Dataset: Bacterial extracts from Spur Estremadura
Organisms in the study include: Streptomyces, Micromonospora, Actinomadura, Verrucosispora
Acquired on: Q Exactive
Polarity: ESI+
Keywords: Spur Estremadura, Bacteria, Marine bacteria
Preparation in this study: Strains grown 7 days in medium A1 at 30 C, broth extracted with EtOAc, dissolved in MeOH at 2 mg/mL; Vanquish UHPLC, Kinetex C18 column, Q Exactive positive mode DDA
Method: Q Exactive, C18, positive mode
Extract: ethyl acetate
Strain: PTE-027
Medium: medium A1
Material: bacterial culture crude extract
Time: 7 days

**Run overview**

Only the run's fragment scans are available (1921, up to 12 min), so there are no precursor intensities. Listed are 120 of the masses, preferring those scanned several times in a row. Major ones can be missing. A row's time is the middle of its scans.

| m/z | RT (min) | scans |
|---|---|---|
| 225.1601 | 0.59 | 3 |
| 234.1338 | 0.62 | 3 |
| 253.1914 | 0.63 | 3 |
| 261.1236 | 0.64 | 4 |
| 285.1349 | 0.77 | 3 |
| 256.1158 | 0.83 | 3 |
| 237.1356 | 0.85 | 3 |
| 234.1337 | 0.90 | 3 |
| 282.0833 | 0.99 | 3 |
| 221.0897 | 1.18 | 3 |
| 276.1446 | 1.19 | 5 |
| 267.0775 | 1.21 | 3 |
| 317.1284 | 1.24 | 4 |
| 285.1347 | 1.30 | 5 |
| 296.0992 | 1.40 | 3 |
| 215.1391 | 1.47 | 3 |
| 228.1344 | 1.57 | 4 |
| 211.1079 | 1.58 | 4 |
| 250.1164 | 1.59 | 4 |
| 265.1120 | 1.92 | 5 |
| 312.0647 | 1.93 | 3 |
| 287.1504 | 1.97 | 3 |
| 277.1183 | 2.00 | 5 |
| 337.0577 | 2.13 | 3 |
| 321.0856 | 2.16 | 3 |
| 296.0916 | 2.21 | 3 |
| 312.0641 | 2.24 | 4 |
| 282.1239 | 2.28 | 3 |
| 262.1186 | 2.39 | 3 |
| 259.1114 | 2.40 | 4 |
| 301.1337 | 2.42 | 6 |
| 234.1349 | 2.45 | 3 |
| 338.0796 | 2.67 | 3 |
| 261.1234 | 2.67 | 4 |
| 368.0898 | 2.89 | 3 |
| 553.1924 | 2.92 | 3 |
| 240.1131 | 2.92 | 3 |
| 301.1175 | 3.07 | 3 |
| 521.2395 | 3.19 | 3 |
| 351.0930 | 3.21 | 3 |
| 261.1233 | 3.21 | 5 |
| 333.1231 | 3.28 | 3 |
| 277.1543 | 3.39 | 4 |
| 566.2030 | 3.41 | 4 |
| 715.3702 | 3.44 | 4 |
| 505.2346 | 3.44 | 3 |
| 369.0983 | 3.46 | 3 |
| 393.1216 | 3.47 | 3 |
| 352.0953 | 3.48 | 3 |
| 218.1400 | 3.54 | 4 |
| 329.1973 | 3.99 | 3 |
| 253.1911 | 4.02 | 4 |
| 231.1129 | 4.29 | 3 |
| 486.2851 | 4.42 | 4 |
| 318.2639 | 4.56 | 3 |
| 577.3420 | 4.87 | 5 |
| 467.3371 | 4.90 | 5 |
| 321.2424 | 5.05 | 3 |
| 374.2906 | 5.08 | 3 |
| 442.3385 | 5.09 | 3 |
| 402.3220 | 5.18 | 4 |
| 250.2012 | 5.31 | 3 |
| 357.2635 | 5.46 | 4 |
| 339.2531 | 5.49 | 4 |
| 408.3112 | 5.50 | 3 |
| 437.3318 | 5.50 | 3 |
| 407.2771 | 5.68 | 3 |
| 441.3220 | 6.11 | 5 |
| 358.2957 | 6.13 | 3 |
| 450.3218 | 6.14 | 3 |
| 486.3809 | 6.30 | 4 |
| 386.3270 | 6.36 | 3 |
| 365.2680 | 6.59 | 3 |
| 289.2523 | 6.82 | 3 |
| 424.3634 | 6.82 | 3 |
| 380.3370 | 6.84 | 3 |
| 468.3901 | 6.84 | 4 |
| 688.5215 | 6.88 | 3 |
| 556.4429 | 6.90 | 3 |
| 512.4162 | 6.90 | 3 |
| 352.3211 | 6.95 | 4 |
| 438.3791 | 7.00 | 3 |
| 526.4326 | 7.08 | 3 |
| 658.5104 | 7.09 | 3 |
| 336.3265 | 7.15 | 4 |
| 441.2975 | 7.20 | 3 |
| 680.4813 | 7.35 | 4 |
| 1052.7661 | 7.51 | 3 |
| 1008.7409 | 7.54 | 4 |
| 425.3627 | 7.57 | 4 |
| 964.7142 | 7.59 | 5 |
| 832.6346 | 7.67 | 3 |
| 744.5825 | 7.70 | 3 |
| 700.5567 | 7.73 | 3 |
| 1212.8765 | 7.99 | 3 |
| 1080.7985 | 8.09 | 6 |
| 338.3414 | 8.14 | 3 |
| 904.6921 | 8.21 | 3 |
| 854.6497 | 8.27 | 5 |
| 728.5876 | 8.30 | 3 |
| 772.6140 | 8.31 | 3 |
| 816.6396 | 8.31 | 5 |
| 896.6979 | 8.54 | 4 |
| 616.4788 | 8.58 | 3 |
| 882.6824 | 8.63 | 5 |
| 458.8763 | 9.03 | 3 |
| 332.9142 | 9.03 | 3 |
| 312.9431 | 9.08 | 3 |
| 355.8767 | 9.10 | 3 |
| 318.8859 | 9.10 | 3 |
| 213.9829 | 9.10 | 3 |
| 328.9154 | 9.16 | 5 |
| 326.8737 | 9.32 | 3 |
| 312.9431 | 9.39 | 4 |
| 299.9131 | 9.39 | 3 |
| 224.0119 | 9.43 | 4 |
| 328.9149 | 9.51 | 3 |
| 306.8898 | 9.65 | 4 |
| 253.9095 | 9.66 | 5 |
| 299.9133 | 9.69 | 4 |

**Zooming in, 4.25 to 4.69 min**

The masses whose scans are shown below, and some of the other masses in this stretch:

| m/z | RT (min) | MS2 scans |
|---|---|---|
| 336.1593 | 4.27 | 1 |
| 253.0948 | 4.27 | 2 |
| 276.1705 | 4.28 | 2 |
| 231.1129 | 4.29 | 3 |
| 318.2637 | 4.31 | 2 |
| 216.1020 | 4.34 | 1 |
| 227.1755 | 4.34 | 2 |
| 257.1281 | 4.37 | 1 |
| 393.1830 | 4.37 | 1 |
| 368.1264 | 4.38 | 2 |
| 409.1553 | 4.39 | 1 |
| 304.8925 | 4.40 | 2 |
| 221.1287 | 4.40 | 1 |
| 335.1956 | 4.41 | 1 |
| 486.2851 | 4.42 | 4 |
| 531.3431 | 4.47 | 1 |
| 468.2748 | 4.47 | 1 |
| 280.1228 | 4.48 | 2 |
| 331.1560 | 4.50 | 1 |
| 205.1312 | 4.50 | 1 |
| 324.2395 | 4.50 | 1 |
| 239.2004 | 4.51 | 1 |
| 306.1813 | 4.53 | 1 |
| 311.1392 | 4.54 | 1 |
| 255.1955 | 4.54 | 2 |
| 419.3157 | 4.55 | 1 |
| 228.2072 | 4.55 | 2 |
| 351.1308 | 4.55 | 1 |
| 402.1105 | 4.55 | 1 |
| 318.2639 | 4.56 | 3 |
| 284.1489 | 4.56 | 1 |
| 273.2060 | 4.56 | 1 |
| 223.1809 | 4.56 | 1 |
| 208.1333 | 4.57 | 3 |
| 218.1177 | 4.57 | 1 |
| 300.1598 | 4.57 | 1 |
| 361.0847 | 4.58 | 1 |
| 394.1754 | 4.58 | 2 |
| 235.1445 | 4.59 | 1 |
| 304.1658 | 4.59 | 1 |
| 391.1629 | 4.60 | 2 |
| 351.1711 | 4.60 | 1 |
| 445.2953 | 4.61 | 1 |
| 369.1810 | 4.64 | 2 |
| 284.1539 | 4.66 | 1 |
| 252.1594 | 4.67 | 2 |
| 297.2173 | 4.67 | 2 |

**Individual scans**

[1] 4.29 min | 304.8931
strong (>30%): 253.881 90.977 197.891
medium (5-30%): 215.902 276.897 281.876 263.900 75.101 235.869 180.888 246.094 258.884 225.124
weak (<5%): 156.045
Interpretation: Reads as inorganic or metal-containing ion.

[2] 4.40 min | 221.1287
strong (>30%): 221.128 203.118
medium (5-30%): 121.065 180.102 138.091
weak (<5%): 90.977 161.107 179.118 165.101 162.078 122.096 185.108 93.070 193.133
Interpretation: Likely formula C12H16N2O2 ([M+H]+, ion C12H17N2O2+).
Annotated peaks: 121.065 C8H9O+ | 138.091 C8H12NO+ (C4H5NO lost) | 161.107 C10H13N2+ (C2H4O2 lost) | 179.118 C10H15N2O+ (C2H2O lost) | 180.102 C10H14NO2+ (C2H3N lost) | 203.118 C12H15N2O+ (H2O lost) | 221.128 precursor

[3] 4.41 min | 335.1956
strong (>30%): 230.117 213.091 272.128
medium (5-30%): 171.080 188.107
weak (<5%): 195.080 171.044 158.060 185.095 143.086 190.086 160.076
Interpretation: Tentative composition C18H27N2O4+.
Annotated peaks: 171.080 C12H11O+ | 188.107 C12H14NO+ | 230.117 C14H16NO2+ | 272.128 C16H18NO3+

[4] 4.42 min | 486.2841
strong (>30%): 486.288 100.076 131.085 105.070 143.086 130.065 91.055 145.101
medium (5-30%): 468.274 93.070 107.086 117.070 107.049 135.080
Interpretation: Composition C28H40NO6+; not identified further.
Annotated peaks: 91.055 C7H7+ | 93.070 C7H9+ | 100.076 C5H10NO+ | 105.070 C8H9+ | 107.049 C7H7O+ | 107.086 C8H11+ | 117.070 C9H9+ | 130.065 C9H8N+ | 131.085 C10H11+ | 135.080 C9H11O+ | 143.086 C11H11+ | 145.101 C11H13+ | 468.274 C28H38NO5+ (H2O lost) | 486.288 precursor

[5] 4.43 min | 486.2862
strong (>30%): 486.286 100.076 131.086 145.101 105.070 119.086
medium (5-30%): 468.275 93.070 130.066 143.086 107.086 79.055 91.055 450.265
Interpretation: Composition C28H40NO6+; not identified further.
Annotated peaks: 79.055 C6H7+ | 91.055 C7H7+ | 93.070 C7H9+ | 100.076 C5H10NO+ | 105.070 C8H9+ | 107.086 C8H11+ | 119.086 C9H11+ | 130.066 C9H8N+ | 131.086 C10H11+ | 143.086 C11H11+ | 145.101 C11H13+ | 450.265 C28H36NO4+ (2 H2O lost) | 468.275 C28H38NO5+ (H2O lost) | 486.286 precursor

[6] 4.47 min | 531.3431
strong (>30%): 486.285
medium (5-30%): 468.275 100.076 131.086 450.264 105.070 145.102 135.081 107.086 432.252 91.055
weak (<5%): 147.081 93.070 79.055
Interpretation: Composition C30H47N2O6+; not identified further.
Annotated peaks: 79.055 C6H7+ | 91.055 C7H7+ | 93.070 C7H9+ | 100.076 C5H10NO+ | 105.070 C8H9+ | 107.086 C8H11+ | 131.086 C10H11+ | 135.081 C9H11O+ | 145.102 C11H13+ | 147.081 C10H11O+ | 432.252 C28H34NO3+ | 450.264 C28H36NO4+ | 468.275 C28H38NO5+ | 486.285 C28H40NO6+ (C2H7N lost)

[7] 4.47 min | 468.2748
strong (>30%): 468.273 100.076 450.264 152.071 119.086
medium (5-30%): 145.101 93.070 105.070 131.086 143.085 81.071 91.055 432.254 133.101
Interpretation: Composition C28H38NO5+; not identified further.
Annotated peaks: 81.071 C6H9+ | 91.055 C7H7+ | 93.070 C7H9+ | 100.076 C5H10NO+ | 105.070 C8H9+ | 119.086 C9H11+ | 131.086 C10H11+ | 133.101 C10H13+ | 143.085 C11H11+ | 145.101 C11H13+ | 152.071 C8H10NO2+ | 432.254 C28H34NO3+ (2 H2O lost) | 450.264 C28H36NO4+ (H2O lost) | 468.273 precursor

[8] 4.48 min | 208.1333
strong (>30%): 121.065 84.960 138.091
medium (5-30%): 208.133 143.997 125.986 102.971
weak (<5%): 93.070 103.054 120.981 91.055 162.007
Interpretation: Composition C12H18NO2+; not identified further. Class: Phenols.
Annotated peaks: 121.065 C8H9O+ (C4H9NO lost) | 138.091 C8H12NO+ (C4H6O lost) | 208.133 precursor

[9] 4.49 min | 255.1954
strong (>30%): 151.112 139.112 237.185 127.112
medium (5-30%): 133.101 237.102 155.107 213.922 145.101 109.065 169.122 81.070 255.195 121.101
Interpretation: Composition C15H27O3+; not identified further.
Annotated peaks: 81.070 C6H9+ | 109.065 C7H9O+ | 121.101 C9H13+ | 127.112 C8H15O+ | 133.101 C10H13+ | 139.112 C9H15O+ | 151.112 C10H15O+ | 155.107 C9H15O2+ | 169.122 C10H17O2+ (C5H10O lost) | 237.185 C15H25O2+ (H2O lost) | 255.195 precursor

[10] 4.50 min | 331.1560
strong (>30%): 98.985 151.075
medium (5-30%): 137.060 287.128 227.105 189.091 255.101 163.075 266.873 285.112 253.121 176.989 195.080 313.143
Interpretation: Likely formula C19H22O5 ([M+H]+, ion C19H23O5+).
Annotated peaks: 137.060 C8H9O2+ | 151.075 C9H11O2+ | 163.075 C10H11O2+ | 189.091 C12H13O2+ | 195.080 C14H11O+ | 253.121 C17H17O2+ (C2H6O3 lost) | 255.101 C16H15O3+ (C3H8O2 lost) | 285.112 C17H17O4+ (C2H6O lost) | 287.128 C17H19O4+ (C2H4O lost) | 313.143 C19H21O4+ (H2O lost)

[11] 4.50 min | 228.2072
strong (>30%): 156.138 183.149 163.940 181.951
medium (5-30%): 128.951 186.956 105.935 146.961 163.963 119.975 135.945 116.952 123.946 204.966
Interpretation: Reads as inorganic or metal-containing ion.

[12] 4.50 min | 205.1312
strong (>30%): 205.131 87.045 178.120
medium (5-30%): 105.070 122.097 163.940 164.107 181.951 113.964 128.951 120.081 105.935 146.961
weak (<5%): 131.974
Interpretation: Reads as inorganic or metal-containing ion. A better scan would help confirm this.

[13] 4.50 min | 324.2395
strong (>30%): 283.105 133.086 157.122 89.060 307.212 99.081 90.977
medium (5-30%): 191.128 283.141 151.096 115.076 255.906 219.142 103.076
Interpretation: By mass alone: 133.086 C6H13O3+, 115.076 C6H11O2+, 103.076 C5H11O2+, 99.081 C6H11O+, 89.060 C4H9O2+.

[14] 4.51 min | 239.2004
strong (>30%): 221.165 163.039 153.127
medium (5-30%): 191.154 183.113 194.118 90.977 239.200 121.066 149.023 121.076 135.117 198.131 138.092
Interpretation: Tentative composition C15H27O2+.

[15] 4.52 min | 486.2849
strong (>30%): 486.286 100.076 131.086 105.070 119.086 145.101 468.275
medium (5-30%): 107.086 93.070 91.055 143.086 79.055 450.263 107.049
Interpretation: Level 3: related to the [M+H]+ ion of lobosamide D, CC1=CC2(C)C(C=CC(C)C(O)C(O)C(O)CC(O)C=CC=C1)C=CC1C(=O)N3C(C)CC(O)C3C12, with -CH2 (-14.0157 Da). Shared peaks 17, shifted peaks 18. That gives C28H39NO6 ([M+H]+). The link is tentative.
Annotated peaks: 79.055 C6H7+ | 91.055 C7H7+ | 93.070 C7H9+ | 100.076 C5H10NO+ | 105.070 C8H9+ | 107.049 C7H7O+ | 107.086 C8H11+ | 119.086 C9H11+ | 131.086 C10H11+ | 143.086 C11H11+ | 145.101 C11H13+ | 450.263 C28H36NO4+ (2 H2O lost) | 468.275 C28H38NO5+ (H2O lost) | 486.286 precursor

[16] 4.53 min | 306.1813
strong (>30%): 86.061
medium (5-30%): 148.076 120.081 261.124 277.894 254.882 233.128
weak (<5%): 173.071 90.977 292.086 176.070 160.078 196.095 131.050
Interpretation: Likely formula C16H23N3O3 ([M+H]+, ion C16H24N3O3+). Class: Carboxylic acids and derivatives.
Annotated peaks: 86.061 C4H8NO+ | 120.081 C8H10N+ | 148.076 C9H10NO+ | 173.071 C10H9N2O+ | 233.128 C13H17N2O2+ (C3H7NO lost) | 261.124 C14H17N2O3+ (C2H7N lost)

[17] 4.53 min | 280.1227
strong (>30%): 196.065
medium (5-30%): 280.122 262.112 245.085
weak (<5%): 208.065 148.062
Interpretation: Likely formula C12H17N5OS ([M+H]+, ion C12H18N5OS+).
Annotated peaks: 196.065 C7H10N5S+ (C5H8O lost) | 245.085 C12H13N4S+ (H2O + NH3 lost) | 262.112 C12H16N5S+ (H2O lost) | 280.122 precursor
Ranked candidates for C12H17N5OS [M+H]+: CSc1nc(NCC=C(C)CO)c2c(ncn2C)n1 19% | CSc1nc(NCC=C(C)CO)c2ncn(C)c2n1 (in silico) 6% | CSc1nc(N(C)CC=C(C)CO)c2[nH]cnc2n1 (in silico) 4% | none of these 71%

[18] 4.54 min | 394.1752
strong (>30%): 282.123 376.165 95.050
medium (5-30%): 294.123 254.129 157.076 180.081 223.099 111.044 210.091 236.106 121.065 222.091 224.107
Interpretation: Likely formula C22H23N3O4 ([M+H]+, ion C22H24N3O4+).
Annotated peaks: 95.050 C6H7O+ | 111.044 C6H7O2+ | 121.065 C8H9O+ | 157.076 C10H9N2+ | 180.081 C13H10N+ | 210.091 C14H12NO+ | 222.091 C15H12NO+ | 223.099 C15H13NO+• | 224.107 C15H14NO+ | 236.106 C16H14NO+ | 254.129 C15H16N3O+ | 282.123 C16H16N3O2+ | 294.123 C17H16N3O2+ | 376.165 C22H22N3O3+ (H2O lost)

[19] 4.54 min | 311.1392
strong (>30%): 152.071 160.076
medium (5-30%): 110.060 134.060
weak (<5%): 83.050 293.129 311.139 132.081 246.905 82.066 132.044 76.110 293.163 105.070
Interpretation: Likely formula C18H18N2O3 ([M+H]+, ion C18H19N2O3+).
Annotated peaks: 83.050 C5H7O+ | 110.060 C6H8NO+ | 134.060 C8H8NO+ | 152.071 C8H10NO2+ | 160.076 C10H10NO+ | 293.129 C18H17N2O2+ (H2O lost) | 311.139 precursor

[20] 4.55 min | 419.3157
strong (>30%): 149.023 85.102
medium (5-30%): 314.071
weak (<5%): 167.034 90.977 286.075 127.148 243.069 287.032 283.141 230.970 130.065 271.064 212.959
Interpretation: Likely formula C26H42O4 ([M+H]+, ion C26H43O4+). Class: Benzene and substituted derivatives.
Annotated peaks: 85.102 C6H13+ | 149.023 C8H5O3+ | 167.034 C8H7O4+

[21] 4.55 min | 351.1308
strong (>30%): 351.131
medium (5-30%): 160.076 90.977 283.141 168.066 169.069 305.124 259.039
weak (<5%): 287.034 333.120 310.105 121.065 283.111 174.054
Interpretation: Tentative composition C18H20N2NaO4+. Another ion of the same compound would help confirm this.
Annotated peaks: 121.065 C8H9O+ | 160.076 C10H10NO+ | 168.066 C8H10NO3+ | 310.105 C16H17NNaO4+ (C2H3N lost) | 333.120 C18H18N2NaO3+ (H2O lost) | 351.131 precursor

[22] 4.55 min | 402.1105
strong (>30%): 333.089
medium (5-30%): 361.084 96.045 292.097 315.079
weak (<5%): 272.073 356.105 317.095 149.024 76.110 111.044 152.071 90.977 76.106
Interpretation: By mass alone: 96.045 C5H6NO+. Formula candidates: C19H20N3O5S+ 0.44; C21H21ClNO5+ 0.27.

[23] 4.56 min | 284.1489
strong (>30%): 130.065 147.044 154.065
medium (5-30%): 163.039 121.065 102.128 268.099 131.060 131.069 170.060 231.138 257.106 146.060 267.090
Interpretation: By mass alone: 131.060 C8H7N2+, 121.065 C8H9O+, 102.128 C6H16N+. Formula candidates: C14H22NO5+ 0.33.

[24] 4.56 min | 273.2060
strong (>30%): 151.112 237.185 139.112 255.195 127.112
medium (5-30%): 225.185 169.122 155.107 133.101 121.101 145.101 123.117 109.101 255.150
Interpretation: Likely formula C15H28O4 ([M+H]+, ion C15H29O4+).
Annotated peaks: 109.101 C8H13+ | 121.101 C9H13+ | 123.117 C9H15+ | 127.112 C8H15O+ | 133.101 C10H13+ | 139.112 C9H15O+ | 145.101 C11H13+ | 155.107 C9H15O2+ | 169.122 C10H17O2+ | 225.185 C14H25O2+ (CH4O2 lost) | 237.185 C15H25O2+ (2 H2O lost) | 255.195 C15H27O3+ (H2O lost)

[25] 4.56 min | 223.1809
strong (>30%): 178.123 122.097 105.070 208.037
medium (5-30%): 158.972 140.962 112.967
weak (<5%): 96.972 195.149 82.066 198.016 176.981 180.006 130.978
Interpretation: Likely formula C13H19NO ([M+NH4]+, ion C13H23N2O+).
Annotated peaks: 105.070 C8H9+ | 122.097 C8H12N+ | 178.123 C11H16NO+ (C2H7N lost)
Ranked candidates for C13H19NO [M+NH4]+: N-(2-phenylethyl)pentanamide, CCCCC(=O)NCCc1ccccc1 6% | 3-methyl-n-(2-phenylethyl)butanamide, CC(C)CC(=O)NCCc1ccccc1 4% | none of these 90%

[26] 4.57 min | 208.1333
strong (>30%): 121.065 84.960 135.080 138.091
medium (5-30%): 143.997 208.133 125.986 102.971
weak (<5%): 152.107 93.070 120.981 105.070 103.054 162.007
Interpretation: Composition C12H18NO2+; not identified further. Class: Phenols.
Annotated peaks: 121.065 C8H9O+ (C4H9NO lost) | 135.080 C9H11O+ (C3H7NO lost) | 138.091 C8H12NO+ (C4H6O lost) | 208.133 precursor

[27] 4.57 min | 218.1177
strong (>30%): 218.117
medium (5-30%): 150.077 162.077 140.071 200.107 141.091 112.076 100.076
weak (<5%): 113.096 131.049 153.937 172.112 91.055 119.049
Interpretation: Likely formula C13H15NO2 ([M+H]+, ion C13H16NO2+).
Annotated peaks: 91.055 C7H7+ | 100.076 C5H10NO+ | 112.076 C6H10NO+ | 113.096 C7H13O+ | 119.049 C8H7O+ (C5H9NO lost) | 131.049 C9H7O+ (C4H9NO lost) | 140.071 C7H10NO2+ (C6H6 lost) | 141.091 C8H13O2+ (C5H3N lost) | 172.112 C12H14N+ (CH2O2 lost) | 200.107 C13H14NO+ (H2O lost) | 218.117 precursor
Ranked candidates for C13H15NO2 [M+H]+: 1-phenacylpiperidin-2-one, O=C(CN1CCCCC1=O)c1ccccc1 35% | none of these 65%

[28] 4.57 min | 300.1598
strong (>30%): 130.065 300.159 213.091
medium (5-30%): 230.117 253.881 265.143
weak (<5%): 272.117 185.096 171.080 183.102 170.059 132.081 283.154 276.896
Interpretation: Likely formula C18H21NO3 ([M+H]+, ion C18H22NO3+).
Annotated peaks: 130.065 C9H8N+ | 213.091 C14H13O2+ (C4H9NO lost) | 230.117 C14H16NO2+ (C4H6O lost) | 300.159 precursor

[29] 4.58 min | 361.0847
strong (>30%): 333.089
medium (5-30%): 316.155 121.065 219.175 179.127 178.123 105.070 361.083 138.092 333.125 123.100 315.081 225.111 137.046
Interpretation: Losses from the precursor: CO to 333.089. Formula candidates: C17H17N2O5S+ 0.67. Top candidate: [M+H]+ of C17H16N2O5S. Under C17H17N2O5S+: peaks explained: 333.089 C16H17N2O4S+, 315.081 C16H15N2O3S+, 138.092 C8H12NO+, 121.065 C8H9O+, 105.070 C8H9+.

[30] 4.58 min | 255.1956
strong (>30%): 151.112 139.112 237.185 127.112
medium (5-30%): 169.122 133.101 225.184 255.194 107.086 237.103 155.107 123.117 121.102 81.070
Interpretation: Elutes with scan 24, and the two masses fit one molecule, C15H28O4, as [M+H]+ there and [M+H-H2O]+ here. The ion is then C15H27O3+.
Annotated peaks: 81.070 C6H9+ | 107.086 C8H11+ | 121.102 C9H13+ | 123.117 C9H15+ | 127.112 C8H15O+ | 133.101 C10H13+ | 139.112 C9H15O+ | 151.112 C10H15O+ | 155.107 C9H15O2+ | 169.122 C10H17O2+ (C5H10O lost) | 225.184 C14H25O2+ (CH2O lost) | 237.185 C15H25O2+ (H2O lost) | 255.194 precursor

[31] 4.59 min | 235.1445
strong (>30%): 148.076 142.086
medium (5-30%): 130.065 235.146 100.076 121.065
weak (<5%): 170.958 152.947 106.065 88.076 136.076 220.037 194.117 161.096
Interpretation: Likely formula C13H18N2O2 ([M+H]+, ion C13H19N2O2+).
Annotated peaks: 100.076 C5H10NO+ | 121.065 C8H9O+ | 130.065 C9H8N+ | 142.086 C7H12NO2+ (C6H7N lost) | 148.076 C9H10NO+ (C4H9NO lost) | 235.146 precursor

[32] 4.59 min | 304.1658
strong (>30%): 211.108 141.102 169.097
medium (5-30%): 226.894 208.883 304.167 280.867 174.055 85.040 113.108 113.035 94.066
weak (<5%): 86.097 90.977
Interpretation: Likely formula C16H21N3O3 ([M+H]+, ion C16H22N3O3+). Class: Carboxylic acids and derivatives.
Annotated peaks: 85.040 C3H5N2O+ | 86.097 C5H12N+ | 94.066 C6H8N+ | 113.035 C4H5N2O2+ | 113.108 C6H13N2+ | 141.102 C7H13N2O+ | 169.097 C8H13N2O2+ | 174.055 C10H8NO2+ | 211.108 C10H15N2O3+ (C6H7N lost) | 304.167 precursor
Ranked candidates for C16H21N3O3 [M+H]+: CC(C)CC1NC(=O)C(CC(=O)Nc2ccccc2)NC1=O (in silico) 16% | none of these 84%

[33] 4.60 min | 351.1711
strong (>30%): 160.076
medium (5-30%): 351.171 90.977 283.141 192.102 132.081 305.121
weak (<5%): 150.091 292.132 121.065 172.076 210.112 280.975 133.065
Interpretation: Composition C21H23N2O3+; not identified further. Another ion of the same compound would help confirm this.
Annotated peaks: 121.065 C8H9O+ | 132.081 C9H10N+ | 150.091 C9H12NO+ | 160.076 C10H10NO+ | 192.102 C11H14NO2+ | 292.132 C19H18NO2+ (C2H5NO lost) | 351.171 precursor

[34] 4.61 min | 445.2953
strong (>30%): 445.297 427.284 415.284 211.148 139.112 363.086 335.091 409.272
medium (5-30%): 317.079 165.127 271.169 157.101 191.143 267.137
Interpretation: Tentative composition C27H41O5+.
Annotated peaks: 139.112 C9H15O+ | 157.101 C12H13+ | 165.127 C11H17O+ | 191.143 C13H19O+ | 211.148 C16H19+ | 271.169 C18H23O2+ | 409.272 C27H37O3+ (2 H2O lost) | 415.284 C26H39O4+ (CH2O lost) | 427.284 C27H39O4+ (H2O lost) | 445.297 precursor

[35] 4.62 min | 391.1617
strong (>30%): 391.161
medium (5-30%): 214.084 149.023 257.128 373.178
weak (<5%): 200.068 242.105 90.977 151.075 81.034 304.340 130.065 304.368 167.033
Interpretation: Likely formula C21H24N2O4 ([M+Na]+, ion C21H24N2NaO4+). Another ion of the same compound would help confirm this.
Annotated peaks: 81.034 C5H5O+ | 130.065 C9H8N+ | 149.023 C8H5O3+ | 151.075 C9H11O2+ | 167.033 C8H7O4+ | 200.068 C10H11NNaO2+ | 214.084 C11H13NNaO2+ | 242.105 C14H14N2O2+• | 257.128 C15H17N2O2+ | 391.161 precursor

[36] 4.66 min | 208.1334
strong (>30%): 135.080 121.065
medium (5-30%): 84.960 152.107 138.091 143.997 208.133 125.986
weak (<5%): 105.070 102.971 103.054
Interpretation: Composition C12H18NO2+; not identified further.
Annotated peaks: 121.065 C8H9O+ (C4H9NO lost) | 135.080 C9H11O+ (C3H7NO lost) | 138.091 C8H12NO+ (C4H6O lost) | 152.107 C9H14NO+ (C3H4O lost) | 208.133 precursor

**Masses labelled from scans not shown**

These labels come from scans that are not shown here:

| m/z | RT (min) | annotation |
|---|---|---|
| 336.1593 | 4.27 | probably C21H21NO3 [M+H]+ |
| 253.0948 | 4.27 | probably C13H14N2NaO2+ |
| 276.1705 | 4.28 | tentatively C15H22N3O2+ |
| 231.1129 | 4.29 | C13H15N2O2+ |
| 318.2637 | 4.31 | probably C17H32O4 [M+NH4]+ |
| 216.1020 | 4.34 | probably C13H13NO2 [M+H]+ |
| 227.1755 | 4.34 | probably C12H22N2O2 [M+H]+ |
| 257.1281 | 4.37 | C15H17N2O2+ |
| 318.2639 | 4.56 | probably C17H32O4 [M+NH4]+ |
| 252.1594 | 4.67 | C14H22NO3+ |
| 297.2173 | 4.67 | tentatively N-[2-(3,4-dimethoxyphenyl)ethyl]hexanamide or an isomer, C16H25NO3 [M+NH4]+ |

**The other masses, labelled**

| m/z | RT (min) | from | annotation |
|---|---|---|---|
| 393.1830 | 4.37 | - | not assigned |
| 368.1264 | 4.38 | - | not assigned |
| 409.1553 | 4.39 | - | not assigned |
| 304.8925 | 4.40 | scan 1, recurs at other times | probably an inorganic or metal-containing ion (perhaps background, or a peak's tail) |
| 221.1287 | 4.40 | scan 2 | probably C12H16N2O2 [M+H]+ |
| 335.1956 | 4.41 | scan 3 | tentatively C18H27N2O4+ |
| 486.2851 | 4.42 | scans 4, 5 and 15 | probably C28H39NO6 [M+H]+ |
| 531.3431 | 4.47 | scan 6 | C30H47N2O6+ |
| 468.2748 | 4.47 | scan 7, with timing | probably [M+H-H2O]+ of the molecule that gives 486.2851 (C28H39NO6) |
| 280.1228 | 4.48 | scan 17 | probably C12H17N5OS [M+H]+ |
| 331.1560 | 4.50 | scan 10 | probably C19H22O5 [M+H]+ |
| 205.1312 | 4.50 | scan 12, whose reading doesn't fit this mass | not assigned |
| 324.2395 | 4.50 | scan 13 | not assigned |
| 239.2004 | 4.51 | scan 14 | tentatively C15H27O2+ |
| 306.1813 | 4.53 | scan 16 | probably C16H23N3O3 [M+H]+ |
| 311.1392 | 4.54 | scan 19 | probably C18H18N2O3 [M+H]+ |
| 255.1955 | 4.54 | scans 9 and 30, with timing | probably [M+H-H2O]+ of the molecule that gives 273.2060 (C15H28O4) |
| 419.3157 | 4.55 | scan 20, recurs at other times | probably C26H42O4 [M+H]+ (perhaps background, or a peak's tail) |
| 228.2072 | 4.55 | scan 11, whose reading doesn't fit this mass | not assigned |
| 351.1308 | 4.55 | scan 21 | tentatively C18H20N2NaO4+ |
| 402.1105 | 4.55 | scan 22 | not assigned |
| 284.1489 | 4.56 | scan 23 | not assigned |
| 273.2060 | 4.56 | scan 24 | probably C15H28O4 [M+H]+ |
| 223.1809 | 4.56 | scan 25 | probably C13H19NO [M+NH4]+ |
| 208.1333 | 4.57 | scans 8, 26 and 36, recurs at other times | C12H18NO2+ (perhaps background, or a peak's tail) |
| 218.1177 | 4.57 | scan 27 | probably C13H15NO2 [M+H]+ |
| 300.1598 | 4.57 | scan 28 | probably C18H21NO3 [M+H]+ |
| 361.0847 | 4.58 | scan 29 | not assigned |
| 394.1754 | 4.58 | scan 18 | probably C22H23N3O4 [M+H]+ |
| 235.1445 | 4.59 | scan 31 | probably C13H18N2O2 [M+H]+ |
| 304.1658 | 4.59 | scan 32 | probably C16H21N3O3 [M+H]+ |
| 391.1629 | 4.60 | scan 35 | probably C21H24N2O4 [M+Na]+ |
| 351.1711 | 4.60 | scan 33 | probably C21H23N2O3+ |
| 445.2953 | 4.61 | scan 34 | tentatively C27H41O5+ |
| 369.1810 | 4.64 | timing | probably [M+H]+ of the molecule that gives 391.1629 (C21H24N2O4) |
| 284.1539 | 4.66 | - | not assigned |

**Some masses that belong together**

- At 4.42 min, 2 masses probably come from one molecule, C28H39NO6: 486.2851 [M+H]+ and 468.2748 [M+H-H2O]+.
- At 4.56 min, 2 masses probably come from one molecule, C15H28O4: 273.2060 [M+H]+ and 255.1955 [M+H-H2O]+.
- At 4.60 min, 2 masses probably come from one molecule, C21H24N2O4: 391.1629 [M+Na]+ and 369.1810 [M+H]+.